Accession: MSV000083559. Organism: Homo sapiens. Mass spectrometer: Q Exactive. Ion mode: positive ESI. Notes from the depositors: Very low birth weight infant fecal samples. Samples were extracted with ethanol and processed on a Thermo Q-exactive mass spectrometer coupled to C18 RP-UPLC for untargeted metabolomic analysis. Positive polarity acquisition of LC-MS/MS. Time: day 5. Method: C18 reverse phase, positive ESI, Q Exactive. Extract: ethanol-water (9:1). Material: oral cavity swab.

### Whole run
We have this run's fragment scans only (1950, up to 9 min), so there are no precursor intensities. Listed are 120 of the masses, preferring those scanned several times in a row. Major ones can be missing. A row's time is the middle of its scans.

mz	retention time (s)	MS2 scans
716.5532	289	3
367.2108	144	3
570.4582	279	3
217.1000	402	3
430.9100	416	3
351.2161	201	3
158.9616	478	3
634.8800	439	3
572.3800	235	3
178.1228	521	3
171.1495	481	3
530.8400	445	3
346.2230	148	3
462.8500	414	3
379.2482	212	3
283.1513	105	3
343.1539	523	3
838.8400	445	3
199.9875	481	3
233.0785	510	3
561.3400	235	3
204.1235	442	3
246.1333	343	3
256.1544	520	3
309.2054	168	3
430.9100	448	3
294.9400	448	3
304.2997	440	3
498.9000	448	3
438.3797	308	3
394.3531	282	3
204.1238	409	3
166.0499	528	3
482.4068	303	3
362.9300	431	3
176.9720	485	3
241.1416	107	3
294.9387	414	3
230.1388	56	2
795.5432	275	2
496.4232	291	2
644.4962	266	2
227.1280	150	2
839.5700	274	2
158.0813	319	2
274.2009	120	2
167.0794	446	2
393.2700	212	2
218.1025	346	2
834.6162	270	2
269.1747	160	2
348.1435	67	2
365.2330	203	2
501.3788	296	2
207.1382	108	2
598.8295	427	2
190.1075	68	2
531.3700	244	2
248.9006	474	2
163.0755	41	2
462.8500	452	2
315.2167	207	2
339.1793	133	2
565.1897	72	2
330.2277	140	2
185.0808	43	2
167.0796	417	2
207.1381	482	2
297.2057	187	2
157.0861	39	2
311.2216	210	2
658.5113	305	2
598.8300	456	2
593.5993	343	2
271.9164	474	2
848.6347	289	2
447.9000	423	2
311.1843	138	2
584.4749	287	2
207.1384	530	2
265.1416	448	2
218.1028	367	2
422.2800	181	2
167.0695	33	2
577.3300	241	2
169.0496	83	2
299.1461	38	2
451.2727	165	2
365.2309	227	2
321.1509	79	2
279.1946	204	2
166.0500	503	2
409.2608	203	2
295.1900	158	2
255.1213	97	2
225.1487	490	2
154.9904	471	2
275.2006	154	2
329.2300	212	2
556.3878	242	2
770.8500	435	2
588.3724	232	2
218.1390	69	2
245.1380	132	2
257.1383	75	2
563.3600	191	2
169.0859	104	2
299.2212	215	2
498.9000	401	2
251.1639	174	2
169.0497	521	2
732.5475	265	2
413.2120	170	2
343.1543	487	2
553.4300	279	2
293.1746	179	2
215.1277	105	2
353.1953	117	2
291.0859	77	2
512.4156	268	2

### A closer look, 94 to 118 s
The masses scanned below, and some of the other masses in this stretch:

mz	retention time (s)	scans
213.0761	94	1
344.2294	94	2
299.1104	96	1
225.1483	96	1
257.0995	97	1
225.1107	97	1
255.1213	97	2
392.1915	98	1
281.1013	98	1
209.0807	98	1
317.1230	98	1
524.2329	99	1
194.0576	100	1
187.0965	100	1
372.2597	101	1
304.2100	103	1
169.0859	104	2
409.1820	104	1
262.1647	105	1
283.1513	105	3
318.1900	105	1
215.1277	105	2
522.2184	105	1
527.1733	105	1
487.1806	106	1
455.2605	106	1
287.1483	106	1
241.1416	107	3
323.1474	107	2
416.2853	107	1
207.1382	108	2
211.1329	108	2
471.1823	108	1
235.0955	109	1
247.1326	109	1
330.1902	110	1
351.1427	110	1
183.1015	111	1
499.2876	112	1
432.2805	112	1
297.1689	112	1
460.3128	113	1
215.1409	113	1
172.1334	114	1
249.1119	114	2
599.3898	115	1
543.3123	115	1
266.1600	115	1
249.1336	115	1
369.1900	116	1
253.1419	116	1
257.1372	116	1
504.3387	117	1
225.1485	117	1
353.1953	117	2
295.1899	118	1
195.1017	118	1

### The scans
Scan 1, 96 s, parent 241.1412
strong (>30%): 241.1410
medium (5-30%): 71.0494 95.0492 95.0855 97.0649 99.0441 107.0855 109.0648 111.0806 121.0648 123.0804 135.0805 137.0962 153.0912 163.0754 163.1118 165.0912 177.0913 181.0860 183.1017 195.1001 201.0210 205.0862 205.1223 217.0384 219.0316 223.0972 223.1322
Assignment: Ion C11H22NaO4+, likely [M+Na]+ of C11H22O4; structure open. Another ion of the same compound would help confirm this.
Peaks:
71.0494 C4H7O+ loss of C7H15NaO3
95.0492 C6H7O+
95.0855 C7H11+
97.0649 C6H9O+
99.0441 C5H7O2+
107.0855 C8H11+
109.0648 C7H9O+
111.0806 C7H11O+
121.0648 C8H9O+
135.0805 C9H11O+
137.0962 C9H13O+
153.0912 C9H13O2+
163.1118 C11H15O+
195.1001 C9H16NaO3+ loss of C2H6O
241.1410 precursor

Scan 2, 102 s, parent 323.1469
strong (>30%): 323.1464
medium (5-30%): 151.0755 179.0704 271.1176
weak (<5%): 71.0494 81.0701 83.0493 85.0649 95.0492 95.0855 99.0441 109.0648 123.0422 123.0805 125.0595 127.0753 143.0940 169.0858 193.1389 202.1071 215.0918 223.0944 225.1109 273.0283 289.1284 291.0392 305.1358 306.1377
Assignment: Tentative composition C15H24NaO6+.
Peaks:
71.0494 C4H7O+
81.0701 C6H9+
83.0493 C5H7O+
85.0649 C5H9O+
95.0492 C6H7O+
95.0855 C7H11+
99.0441 C5H7O2+
109.0648 C7H9O+
123.0422 C5H8NaO2+
125.0595 C7H9O2+ loss of C8H15NaO4
127.0753 C7H11O2+ loss of C8H13NaO4
151.0755 C9H11O2+ loss of C6H13NaO4
169.0858 C9H13O3+ loss of C6H11NaO3
179.0704 C10H11O3+
215.0918 C10H15O5+ loss of C5H9NaO
223.0944 C10H16NaO4+ loss of C5H8O2
225.1109 C10H18NaO4+ loss of C5H6O2
271.1176 C13H19O6+ loss of C2H5Na
305.1358 C15H22NaO5+ loss of H2O
323.1464 precursor

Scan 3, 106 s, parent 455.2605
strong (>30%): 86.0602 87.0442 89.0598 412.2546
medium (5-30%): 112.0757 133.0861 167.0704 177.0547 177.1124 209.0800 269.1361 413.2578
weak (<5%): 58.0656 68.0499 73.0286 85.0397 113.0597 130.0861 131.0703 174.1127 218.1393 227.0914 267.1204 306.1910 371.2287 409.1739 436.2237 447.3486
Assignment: Mass differences fit HNCO to 412.2546. Low-mass fragments fit 133.0861 C6H13O3+, 112.0757 C6H10NO+, 89.0598 C4H9O2+, 87.0442 C4H7O2+, 86.0602 C4H8NO+. Often a marker: 133.0861 (polyethylene glycol unit), 89.0598 (polyethylene glycol unit); isomers are possible. Ranked ion formulas (unconfirmed): C19H39N2O10+, score 0.17. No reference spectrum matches.

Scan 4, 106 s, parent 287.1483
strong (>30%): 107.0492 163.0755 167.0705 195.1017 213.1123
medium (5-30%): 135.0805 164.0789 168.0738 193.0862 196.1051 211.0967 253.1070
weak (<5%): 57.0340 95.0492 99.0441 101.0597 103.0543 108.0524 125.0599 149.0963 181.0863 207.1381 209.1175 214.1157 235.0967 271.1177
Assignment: Ion C14H23O6+, likely [M+H]+ of C14H22O6; structure open.
Peaks:
99.0441 C5H7O2+ loss of C9H16O4
107.0492 C7H7O+ loss of C7H16O5
135.0805 C9H11O+ loss of C5H12O5
167.0705 C9H11O3+ loss of C5H12O3
193.0862 C11H13O3+
195.1017 C11H15O3+ loss of C3H8O3
211.0967 C11H15O4+ loss of C3H8O2
213.1123 C11H17O4+ loss of C3H6O2
235.0967 C13H15O4+
253.1070 C13H17O5+
Chance of each structure for C14H22O6 [M+H]+:
COc1cc(CCCO)cc(OC)c1OC(CO)CO 0.14
none of these 0.86

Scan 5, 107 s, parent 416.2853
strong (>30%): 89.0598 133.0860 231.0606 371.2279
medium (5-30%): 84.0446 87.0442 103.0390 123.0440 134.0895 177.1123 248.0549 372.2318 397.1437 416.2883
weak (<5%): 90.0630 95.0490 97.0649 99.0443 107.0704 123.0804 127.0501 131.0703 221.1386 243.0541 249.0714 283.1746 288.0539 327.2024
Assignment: Ion C18H42NO9+, likely [M+NH4]+ of C18H38O9; structure open.
Peaks:
87.0442 C4H7O2+
89.0598 C4H9O2+
103.0390 C4H7O3+
123.0440 C7H7O2+
133.0860 C6H13O3+
177.1123 C8H17O4+
371.2279 C16H35O9+ loss of C2H7N
416.2883 precursor
Chance of each structure for C18H38O9 [M+NH4]+:
3,6,9,12,15,18,21,24-octaoxahexacosan-1-ol, CCOCCOCCOCCOCCOCCOCCOCCOCCO 0.41
none of these 0.59

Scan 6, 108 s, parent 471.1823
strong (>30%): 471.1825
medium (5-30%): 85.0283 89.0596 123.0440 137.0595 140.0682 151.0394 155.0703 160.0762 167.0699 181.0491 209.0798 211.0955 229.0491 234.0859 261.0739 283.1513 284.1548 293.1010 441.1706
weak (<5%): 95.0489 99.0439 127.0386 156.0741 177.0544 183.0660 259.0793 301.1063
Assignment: Ion C20H32NaO11+, likely [M+Na]+ of C20H32O11; structure open. A better scan would help confirm this.
Peaks:
85.0283 C4H5O2+
89.0596 C4H9O2+
95.0489 C6H7O+
99.0439 C5H7O2+
123.0440 C7H7O2+
127.0386 C6H7O3+
137.0595 C8H9O2+
151.0394 C8H7O3+
155.0703 C8H11O3+
167.0699 C9H11O3+
177.0544 C10H9O3+
181.0491 C9H9O4+
183.0660 C9H11O4+
229.0491 C13H9O4+
234.0859 C11H15NaO4+•
259.0793 C9H16NaO7+
261.0739 C12H14NaO5+
283.1513 C13H24NaO5+ loss of C7H8O6
293.1010 C13H18NaO6+ loss of C7H14O5
301.1063 C17H17O5+
471.1825 precursor
Chance of each structure for C20H32O11 [M+Na]+:
COc1cc(OC(CO)COC2OC(CO)C(O)C(O)C2O)c(OC)cc1CCCO 0.13
COc1cc(CCCO)cc(OC)c1OC(CO)COC1OC(CO)C(O)C(O)C1O (in silico) 0.11
none of these 0.76

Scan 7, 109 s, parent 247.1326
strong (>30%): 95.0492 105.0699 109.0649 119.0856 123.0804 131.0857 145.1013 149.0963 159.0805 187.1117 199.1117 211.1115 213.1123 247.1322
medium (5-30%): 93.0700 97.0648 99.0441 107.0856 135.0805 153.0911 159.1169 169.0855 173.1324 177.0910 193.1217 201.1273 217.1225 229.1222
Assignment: Ion formula C15H19O3+; adduct and structure open.
Peaks:
93.0700 C7H9+ loss of C8H10O3
95.0492 C6H7O+ loss of C9H12O2
97.0648 C6H9O+ loss of C9H10O2
99.0441 C5H7O2+ loss of C10H12O
105.0699 C8H9+ loss of C7H10O3
107.0856 C8H11+ loss of C7H8O3
109.0649 C7H9O+ loss of C8H10O2
119.0856 C9H11+ loss of C6H8O3
131.0857 C10H11+ loss of C5H8O3
135.0805 C9H11O+ loss of C6H8O2
145.1013 C11H13+ loss of C4H6O3
149.0963 C10H13O+ loss of C5H6O2
153.0911 C9H13O2+ loss of C6H6O
159.0805 C11H11O+ loss of C4H8O2
159.1169 C12H15+ loss of C3H4O3
169.0855 C9H13O3+ loss of C6H6
173.1324 C13H17+ loss of C2H2O3
177.0910 C11H13O2+ loss of C4H6O
187.1117 C13H15O+ loss of C2H4O2
193.1217 C12H17O2+ loss of C3H2O
199.1117 C14H15O+ loss of CH4O2
201.1273 C14H17O+ loss of CH2O2
211.1115 C15H15O+ loss of 2 H2O
217.1225 C14H17O2+ loss of CH2O
229.1222 C15H17O2+ loss of H2O
247.1322 precursor

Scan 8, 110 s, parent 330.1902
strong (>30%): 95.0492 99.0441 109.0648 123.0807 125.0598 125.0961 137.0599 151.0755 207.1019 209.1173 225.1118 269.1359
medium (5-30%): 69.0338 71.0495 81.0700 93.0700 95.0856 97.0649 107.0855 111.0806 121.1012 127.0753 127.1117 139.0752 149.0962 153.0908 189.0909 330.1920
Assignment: Ion formula C16H28NO6+; adduct and structure open.
Peaks:
69.0338 C4H5O+
71.0495 C4H7O+
81.0700 C6H9+
93.0700 C7H9+
95.0492 C6H7O+
95.0856 C7H11+
97.0649 C6H9O+
99.0441 C5H7O2+
107.0855 C8H11+
109.0648 C7H9O+
111.0806 C7H11O+
121.1012 C9H13+
125.0598 C7H9O2+
127.0753 C7H11O2+
127.1117 C8H15O+
137.0599 C8H9O2+ loss of C8H19NO4
139.0752 C8H11O2+ loss of C8H17NO4
149.0962 C10H13O+ loss of C6H15NO5
151.0755 C9H11O2+ loss of C7H17NO4
153.0908 C9H13O2+ loss of C7H15NO4
209.1173 C12H17O3+ loss of C4H11NO3
225.1118 C12H17O4+ loss of C4H11NO2
330.1920 precursor

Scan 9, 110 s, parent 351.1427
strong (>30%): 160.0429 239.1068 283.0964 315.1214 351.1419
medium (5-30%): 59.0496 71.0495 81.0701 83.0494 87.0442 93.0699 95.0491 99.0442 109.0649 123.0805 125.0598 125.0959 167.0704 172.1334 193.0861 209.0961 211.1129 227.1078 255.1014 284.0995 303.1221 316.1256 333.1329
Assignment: Mass differences fit H2O to 333.1329, 2 H2O to 315.1214. Low-mass fragments fit 172.1334 C9H18NO2+, 125.0598 C7H9O2+, 109.0649 C7H9O+, 99.0442 C5H7O2+, 95.0491 C6H7O+, 93.0699 C7H9+, 87.0442 C4H7O2+, 83.0494 C5H7O+, 81.0701 C6H9+, 71.0495 C4H7O+, 59.0496 C3H7O+. Formula: undetermined. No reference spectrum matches.

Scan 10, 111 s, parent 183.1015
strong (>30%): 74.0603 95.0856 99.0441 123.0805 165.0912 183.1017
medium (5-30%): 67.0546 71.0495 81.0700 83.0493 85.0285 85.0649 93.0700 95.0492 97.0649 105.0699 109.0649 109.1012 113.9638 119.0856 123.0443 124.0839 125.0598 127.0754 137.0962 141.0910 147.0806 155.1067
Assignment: Ion C10H15O3+, likely [M+H]+ of C10H14O3; structure open.
Peaks:
67.0546 C5H7+ loss of C5H8O3
71.0495 C4H7O+ loss of C6H8O2
81.0700 C6H9+ loss of C4H6O3
83.0493 C5H7O+ loss of C5H8O2
85.0285 C4H5O2+ loss of C6H10O
85.0649 C5H9O+ loss of C5H6O2
93.0700 C7H9+ loss of C3H6O3
95.0492 C6H7O+ loss of C4H8O2
95.0856 C7H11+ loss of C3H4O3
97.0649 C6H9O+ loss of C4H6O2
99.0441 C5H7O2+ loss of C5H8O
105.0699 C8H9+ loss of C2H6O3
109.0649 C7H9O+ loss of C3H6O2
109.1012 C8H13+ loss of C2H2O3
119.0856 C9H11+ loss of CH2O2 + H2O
123.0443 C7H7O2+ loss of C3H8O
125.0598 C7H9O2+ loss of C3H6O
127.0754 C7H11O2+ loss of C3H4O
137.0962 C9H13O+ loss of CH2O2
141.0910 C8H13O2+ loss of C2H2O
147.0806 C10H11O+ loss of 2 H2O
155.1067 C9H15O2+ loss of CO
165.0912 C10H13O2+ loss of H2O
183.1017 precursor

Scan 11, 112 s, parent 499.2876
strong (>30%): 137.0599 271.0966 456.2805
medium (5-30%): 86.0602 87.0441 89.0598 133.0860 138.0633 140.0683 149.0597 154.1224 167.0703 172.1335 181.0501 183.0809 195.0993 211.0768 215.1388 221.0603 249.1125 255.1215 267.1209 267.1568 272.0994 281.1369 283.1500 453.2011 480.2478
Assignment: Mass differences fit HNCO to 456.2805. Low-mass fragments fit 172.1335 C9H18NO2+, 133.0860 C6H13O3+, 89.0598 C4H9O2+, 87.0441 C4H7O2+, 86.0602 C4H8NO+. Often a marker: 89.0598 (polyethylene glycol unit); isomers are possible. Formula: undetermined. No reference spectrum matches.

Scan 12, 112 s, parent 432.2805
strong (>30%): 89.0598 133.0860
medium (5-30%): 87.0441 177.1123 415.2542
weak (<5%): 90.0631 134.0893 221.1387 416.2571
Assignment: [M+NH4]+ of C18H38O10, probably Nonaethylene glycol, OCCOCCOCCOCCOCCOCCOCCOCCOCCO. Likely class: Organooxygen compounds.
Peaks:
87.0441 C4H7O2+
89.0598 C4H9O2+
133.0860 C6H13O3+
177.1123 C8H17O4+
415.2542 C18H39O10+ loss of NH3
Chance of each structure for C18H38O10 [M+NH4]+:
Nonaethylene glycol, OCCOCCOCCOCCOCCOCCOCCOCCOCCO 0.88
none of these 0.12

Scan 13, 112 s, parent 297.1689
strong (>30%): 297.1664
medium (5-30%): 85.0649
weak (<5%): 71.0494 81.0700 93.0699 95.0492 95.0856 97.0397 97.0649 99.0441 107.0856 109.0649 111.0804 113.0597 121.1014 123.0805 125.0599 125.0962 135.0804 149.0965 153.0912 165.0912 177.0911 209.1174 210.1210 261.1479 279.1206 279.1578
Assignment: Mass differences fit H2O to 279.1578, 2 H2O to 261.1479. Ranked ion formulas (unconfirmed): C16H25O5+, score 0.80. Assuming C16H25O5+: fragments: 261.1479 C16H21O3+, 209.1174 C12H17O3+, 177.0911 C11H13O2+, 165.0912 C10H13O2+, 153.0912 C9H13O2+, 149.0965 C10H13O+, 135.0804 C9H11O+, 125.0599 C7H9O2+, 121.1014 C9H13+, 113.0597 C6H9O2+, 111.0804 C7H11O+, 109.0649 C7H9O+, 107.0856 C8H11+, 99.0441 C5H7O2+, 97.0649 C6H9O+, 95.0856 C7H11+, 95.0492 C6H7O+, 93.0699 C7H9+, 85.0649 C5H9O+, 81.0700 C6H9+, 71.0494 C4H7O+. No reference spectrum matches.

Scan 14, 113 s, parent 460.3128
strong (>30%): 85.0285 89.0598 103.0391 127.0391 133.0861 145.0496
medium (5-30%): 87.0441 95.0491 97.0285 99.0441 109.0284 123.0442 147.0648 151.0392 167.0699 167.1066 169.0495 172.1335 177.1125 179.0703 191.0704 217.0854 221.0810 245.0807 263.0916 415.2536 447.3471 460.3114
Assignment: Ion C20H46NO10+, likely [M+NH4]+ of C20H42O10; structure open.
Peaks:
85.0285 C4H5O2+
87.0441 C4H7O2+
89.0598 C4H9O2+
95.0491 C6H7O+
97.0285 C5H5O2+
99.0441 C5H7O2+
103.0391 C4H7O3+
109.0284 C6H5O2+
123.0442 C7H7O2+
127.0391 C6H7O3+
133.0861 C6H13O3+
145.0496 C6H9O4+
147.0648 C6H11O4+
151.0392 C8H7O3+
167.0699 C9H11O3+
167.1066 C10H15O2+
169.0495 C8H9O4+
172.1335 C9H18NO2+
177.1125 C8H17O4+
179.0703 C10H11O3+
191.0704 C11H11O3+
217.0854 C13H13O3+
221.0810 C12H13O4+
415.2536 C18H39O10+ loss of C2H7N
460.3114 precursor

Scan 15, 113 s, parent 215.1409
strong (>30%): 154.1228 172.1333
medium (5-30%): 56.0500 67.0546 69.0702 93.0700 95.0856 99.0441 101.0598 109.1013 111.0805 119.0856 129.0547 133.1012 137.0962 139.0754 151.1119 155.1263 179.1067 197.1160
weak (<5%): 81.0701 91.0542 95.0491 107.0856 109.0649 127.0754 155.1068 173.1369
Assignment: Low-mass fragments fit 172.1333 C9H18NO2+, 154.1228 C9H16NO+, 151.1119 C10H15O+, 137.0962 C9H13O+, 133.1012 C10H13+, 129.0547 C6H9O3+, 119.0856 C9H11+, 111.0805 C7H11O+, 109.1013 C8H13+, 101.0598 C5H9O2+, 99.0441 C5H7O2+, 95.0856 C7H11+, 93.0700 C7H9+, 69.0702 C5H9+, 67.0546 C5H7+, 56.0500 C3H6N+. Formula: undetermined. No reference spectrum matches.

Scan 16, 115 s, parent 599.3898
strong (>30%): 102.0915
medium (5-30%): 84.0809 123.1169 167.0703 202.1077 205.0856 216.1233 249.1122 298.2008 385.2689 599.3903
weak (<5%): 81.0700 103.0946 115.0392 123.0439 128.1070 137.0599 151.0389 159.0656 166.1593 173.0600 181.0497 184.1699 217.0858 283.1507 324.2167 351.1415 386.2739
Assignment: Low-mass fragments fit 123.1169 C9H15+, 102.0915 C5H12NO+, 84.0809 C5H10N+. Often a marker: 84.0809 (lysine or pipecolate immonium); isomers are possible. Ranked ion formulas (unconfirmed): C31H55N2O9+, score 0.45. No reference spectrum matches.

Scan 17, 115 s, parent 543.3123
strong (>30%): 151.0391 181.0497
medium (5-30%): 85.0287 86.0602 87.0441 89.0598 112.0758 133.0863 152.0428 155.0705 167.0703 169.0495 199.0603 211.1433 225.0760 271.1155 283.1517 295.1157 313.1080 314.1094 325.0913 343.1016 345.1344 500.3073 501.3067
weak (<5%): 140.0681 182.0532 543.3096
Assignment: Mass differences fit HNCO to 500.3073. Low-mass fragments fit 155.0705 C8H11O3+, 133.0863 C6H13O3+, 112.0758 C6H10NO+, 89.0598 C4H9O2+, 87.0441 C4H7O2+, 86.0602 C4H8NO+, 85.0287 C4H5O2+. Often a marker: 89.0598 (polyethylene glycol unit); isomers are possible. Formula: undetermined. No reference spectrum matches.

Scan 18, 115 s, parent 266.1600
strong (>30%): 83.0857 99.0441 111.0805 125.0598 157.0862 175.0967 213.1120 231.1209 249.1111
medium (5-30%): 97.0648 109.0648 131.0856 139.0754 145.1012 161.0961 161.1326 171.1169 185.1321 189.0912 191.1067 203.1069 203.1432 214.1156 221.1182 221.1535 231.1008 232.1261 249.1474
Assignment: A weak lead: MG 8:1;O2, C11H20O6, [M+NH4]+.
Peaks:
83.0857 C6H11+ loss of C5H13NO6
97.0648 C6H9O+
99.0441 C5H7O2+
109.0648 C7H9O+
111.0805 C7H11O+
125.0598 C7H9O2+
131.0856 C10H11+
139.0754 C8H11O2+
157.0862 C8H13O3+
175.0967 C8H15O4+ loss of C3H9NO2
213.1120 C11H17O4+ loss of 2 H2O + NH3

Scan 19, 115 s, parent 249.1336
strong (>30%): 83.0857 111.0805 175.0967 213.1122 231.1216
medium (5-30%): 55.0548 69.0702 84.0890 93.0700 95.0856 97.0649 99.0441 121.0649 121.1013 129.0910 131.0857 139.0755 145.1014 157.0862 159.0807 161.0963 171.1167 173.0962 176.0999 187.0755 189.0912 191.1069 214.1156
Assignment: Appears at about the same time as scan 18, and the two masses fit one molecule, C11H20O6, as [M+NH4]+ there and [M+H]+ here. A weak lead: MG 8:1;O2, C11H20O6, [M+H]+.
Peaks:
55.0548 C4H7+ loss of C7H14O6
69.0702 C5H9+ loss of C6H12O6
83.0857 C6H11+ loss of C5H10O6
93.0700 C7H9+
95.0856 C7H11+ loss of C4H10O6
97.0649 C6H9O+ loss of C5H12O5
99.0441 C5H7O2+ loss of C6H14O4
111.0805 C7H11O+ loss of C4H10O5
121.0649 C8H9O+
121.1013 C9H13+
129.0910 C7H13O2+ loss of C4H8O4
131.0857 C10H11+
139.0755 C8H11O2+
157.0862 C8H13O3+ loss of C3H8O3
159.0807 C11H11O+
175.0967 C8H15O4+ loss of C3H6O2
213.1122 C11H17O4+ loss of 2 H2O

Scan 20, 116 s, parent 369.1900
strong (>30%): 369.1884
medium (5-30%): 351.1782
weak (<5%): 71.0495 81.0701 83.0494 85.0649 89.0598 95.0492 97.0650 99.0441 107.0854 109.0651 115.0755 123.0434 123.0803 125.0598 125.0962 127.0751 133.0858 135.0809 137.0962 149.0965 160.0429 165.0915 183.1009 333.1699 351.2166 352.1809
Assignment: Mass differences fit 2 H2O to 333.1699. Low-mass fragments fit 165.0915 C10H13O2+, 149.0965 C10H13O+, 137.0962 C9H13O+, 135.0809 C9H11O+, 125.0598 C7H9O2+, 115.0755 C6H11O2+, 109.0651 C7H9O+, 107.0854 C8H11+, 99.0441 C5H7O2+, 97.0650 C6H9O+, 95.0492 C6H7O+, 89.0598 C4H9O2+, 85.0649 C5H9O+, 83.0494 C5H7O+, 81.0701 C6H9+, 71.0495 C4H7O+. Often a marker: 89.0598 (polyethylene glycol unit); isomers are possible. Formula: undetermined. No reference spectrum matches.

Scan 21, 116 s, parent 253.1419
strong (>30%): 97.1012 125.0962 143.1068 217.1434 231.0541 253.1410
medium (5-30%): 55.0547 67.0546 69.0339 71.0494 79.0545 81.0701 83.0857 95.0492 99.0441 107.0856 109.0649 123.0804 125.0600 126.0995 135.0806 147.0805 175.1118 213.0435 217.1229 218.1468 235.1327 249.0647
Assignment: Tentative composition C12H22NaO4+. This spectrum alone may not be enough to confirm it.
Peaks:
55.0547 C4H7+ loss of C8H15NaO4
67.0546 C5H7+ loss of C7H15NaO4
69.0339 C4H5O+ loss of C8H17NaO3
71.0494 C4H7O+ loss of C8H15NaO3
79.0545 C6H7+
81.0701 C6H9+ loss of C6H13NaO4
83.0857 C6H11+ loss of C6H11NaO4
95.0492 C6H7O+
97.1012 C7H13+ loss of C5H9NaO4
99.0441 C5H7O2+ loss of C7H15NaO2
107.0856 C8H11+
109.0649 C7H9O+
125.0600 C7H9O2+
135.0806 C9H11O+
143.1068 C8H15O2+ loss of C4H7NaO2
147.0805 C10H11O+
175.1118 C12H15O+
217.1434 C11H21O4+ loss of CHNa
253.1410 precursor

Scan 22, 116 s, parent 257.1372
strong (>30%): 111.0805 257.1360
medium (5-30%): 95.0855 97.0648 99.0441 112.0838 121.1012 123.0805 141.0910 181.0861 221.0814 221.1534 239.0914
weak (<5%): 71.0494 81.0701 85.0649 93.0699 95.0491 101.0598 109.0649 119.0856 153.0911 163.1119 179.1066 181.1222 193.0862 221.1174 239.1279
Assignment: Mass differences fit C6H10O4 to 111.0805. Ranked ion formulas (unconfirmed): C13H21O5+, score 0.71. Assuming C13H21O5+: fragment formulas: 239.1279 C13H19O4+, 221.1174 C13H17O3+, 193.0862 C11H13O3+, 181.1222 C11H17O2+, 181.0861 C10H13O3+, 179.1066 C11H15O2+, 163.1119 C11H15O+, 153.0911 C9H13O2+, 141.0910 C8H13O2+, 121.1012 C9H13+, 119.0856 C9H11+, 111.0805 C7H11O+, 109.0649 C7H9O+, 101.0598 C5H9O2+, 99.0441 C5H7O2+, 97.0648 C6H9O+, 95.0855 C7H11+, 95.0491 C6H7O+, 93.0699 C7H9+, 85.0649 C5H9O+, 81.0701 C6H9+, 71.0494 C4H7O+. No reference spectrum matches.

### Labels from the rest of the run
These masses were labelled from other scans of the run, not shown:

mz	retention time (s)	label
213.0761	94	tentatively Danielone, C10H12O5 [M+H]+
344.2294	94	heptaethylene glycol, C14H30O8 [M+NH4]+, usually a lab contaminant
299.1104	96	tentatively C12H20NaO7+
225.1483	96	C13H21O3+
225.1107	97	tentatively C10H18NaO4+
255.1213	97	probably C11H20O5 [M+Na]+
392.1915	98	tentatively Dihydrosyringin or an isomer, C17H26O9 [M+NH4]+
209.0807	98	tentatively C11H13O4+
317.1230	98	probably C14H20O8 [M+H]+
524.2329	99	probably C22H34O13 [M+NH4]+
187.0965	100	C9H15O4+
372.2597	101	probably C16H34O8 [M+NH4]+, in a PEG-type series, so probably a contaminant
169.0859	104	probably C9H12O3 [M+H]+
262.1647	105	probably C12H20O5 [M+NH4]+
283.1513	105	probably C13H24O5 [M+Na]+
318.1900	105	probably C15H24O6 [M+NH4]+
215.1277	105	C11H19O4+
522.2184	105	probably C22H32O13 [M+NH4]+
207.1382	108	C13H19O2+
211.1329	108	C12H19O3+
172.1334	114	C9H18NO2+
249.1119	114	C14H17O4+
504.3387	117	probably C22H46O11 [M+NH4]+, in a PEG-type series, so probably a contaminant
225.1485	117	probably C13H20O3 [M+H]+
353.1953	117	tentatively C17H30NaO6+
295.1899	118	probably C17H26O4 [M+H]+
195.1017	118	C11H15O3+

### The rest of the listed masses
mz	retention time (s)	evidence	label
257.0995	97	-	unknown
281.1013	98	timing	probably [M+H-2H2O]+ of the molecule that gives 317.1230 (C14H20O8)
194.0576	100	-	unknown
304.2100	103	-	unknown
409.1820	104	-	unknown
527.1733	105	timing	probably [M+Na]+ of the molecule that gives 522.2184 (C22H32O13)
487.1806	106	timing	probably [M+H-H2O]+ of the molecule that gives 522.2184 (C22H32O13)
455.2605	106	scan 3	unknown
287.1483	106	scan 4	probably C14H22O6 [M+H]+
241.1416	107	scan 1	probably C11H22O4 [M+Na]+
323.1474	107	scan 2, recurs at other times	tentatively C15H24NaO6+ (perhaps background, or a peak's tail)
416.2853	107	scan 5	probably C18H38O9 [M+NH4]+, in a PEG-type series, so probably a contaminant
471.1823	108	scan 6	probably C20H32O11 [M+Na]+
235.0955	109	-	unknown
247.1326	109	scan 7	C15H19O3+
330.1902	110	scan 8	C16H28NO6+
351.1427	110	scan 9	unknown
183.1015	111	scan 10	probably C10H14O3 [M+H]+
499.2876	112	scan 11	unknown
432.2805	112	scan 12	likely Nonaethylene glycol, C18H38O10 [M+NH4]+, usually a lab contaminant
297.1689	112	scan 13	unknown
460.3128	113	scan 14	probably C20H42O10 [M+NH4]+, in a PEG-type series, so probably a contaminant
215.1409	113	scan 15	unknown
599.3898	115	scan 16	unknown
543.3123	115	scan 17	unknown
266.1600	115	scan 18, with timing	probably [M+NH4]+ of the molecule that gives 249.1336 (tentatively MG 8:1;O2)
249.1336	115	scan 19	tentatively MG 8:1;O2, C11H20O6 [M+H]+
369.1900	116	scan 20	unknown
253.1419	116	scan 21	tentatively C12H22NaO4+
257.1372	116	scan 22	unknown

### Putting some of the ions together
- At 98 s, 2 masses probably come from one molecule, C14H20O8: 317.1230 [M+H]+ and 281.1013 [M+H-2H2O]+.
- At 105 s, 3 masses probably come from one molecule, C22H32O13: 522.2184 [M+NH4]+, 527.1733 [M+Na]+ and 487.1806 [M+H-H2O]+.
- At 115 s, 2 masses probably come from one molecule, tentatively MG 8:1;O2 (C11H20O6): 249.1336 [M+H]+ and 266.1600 [M+NH4]+.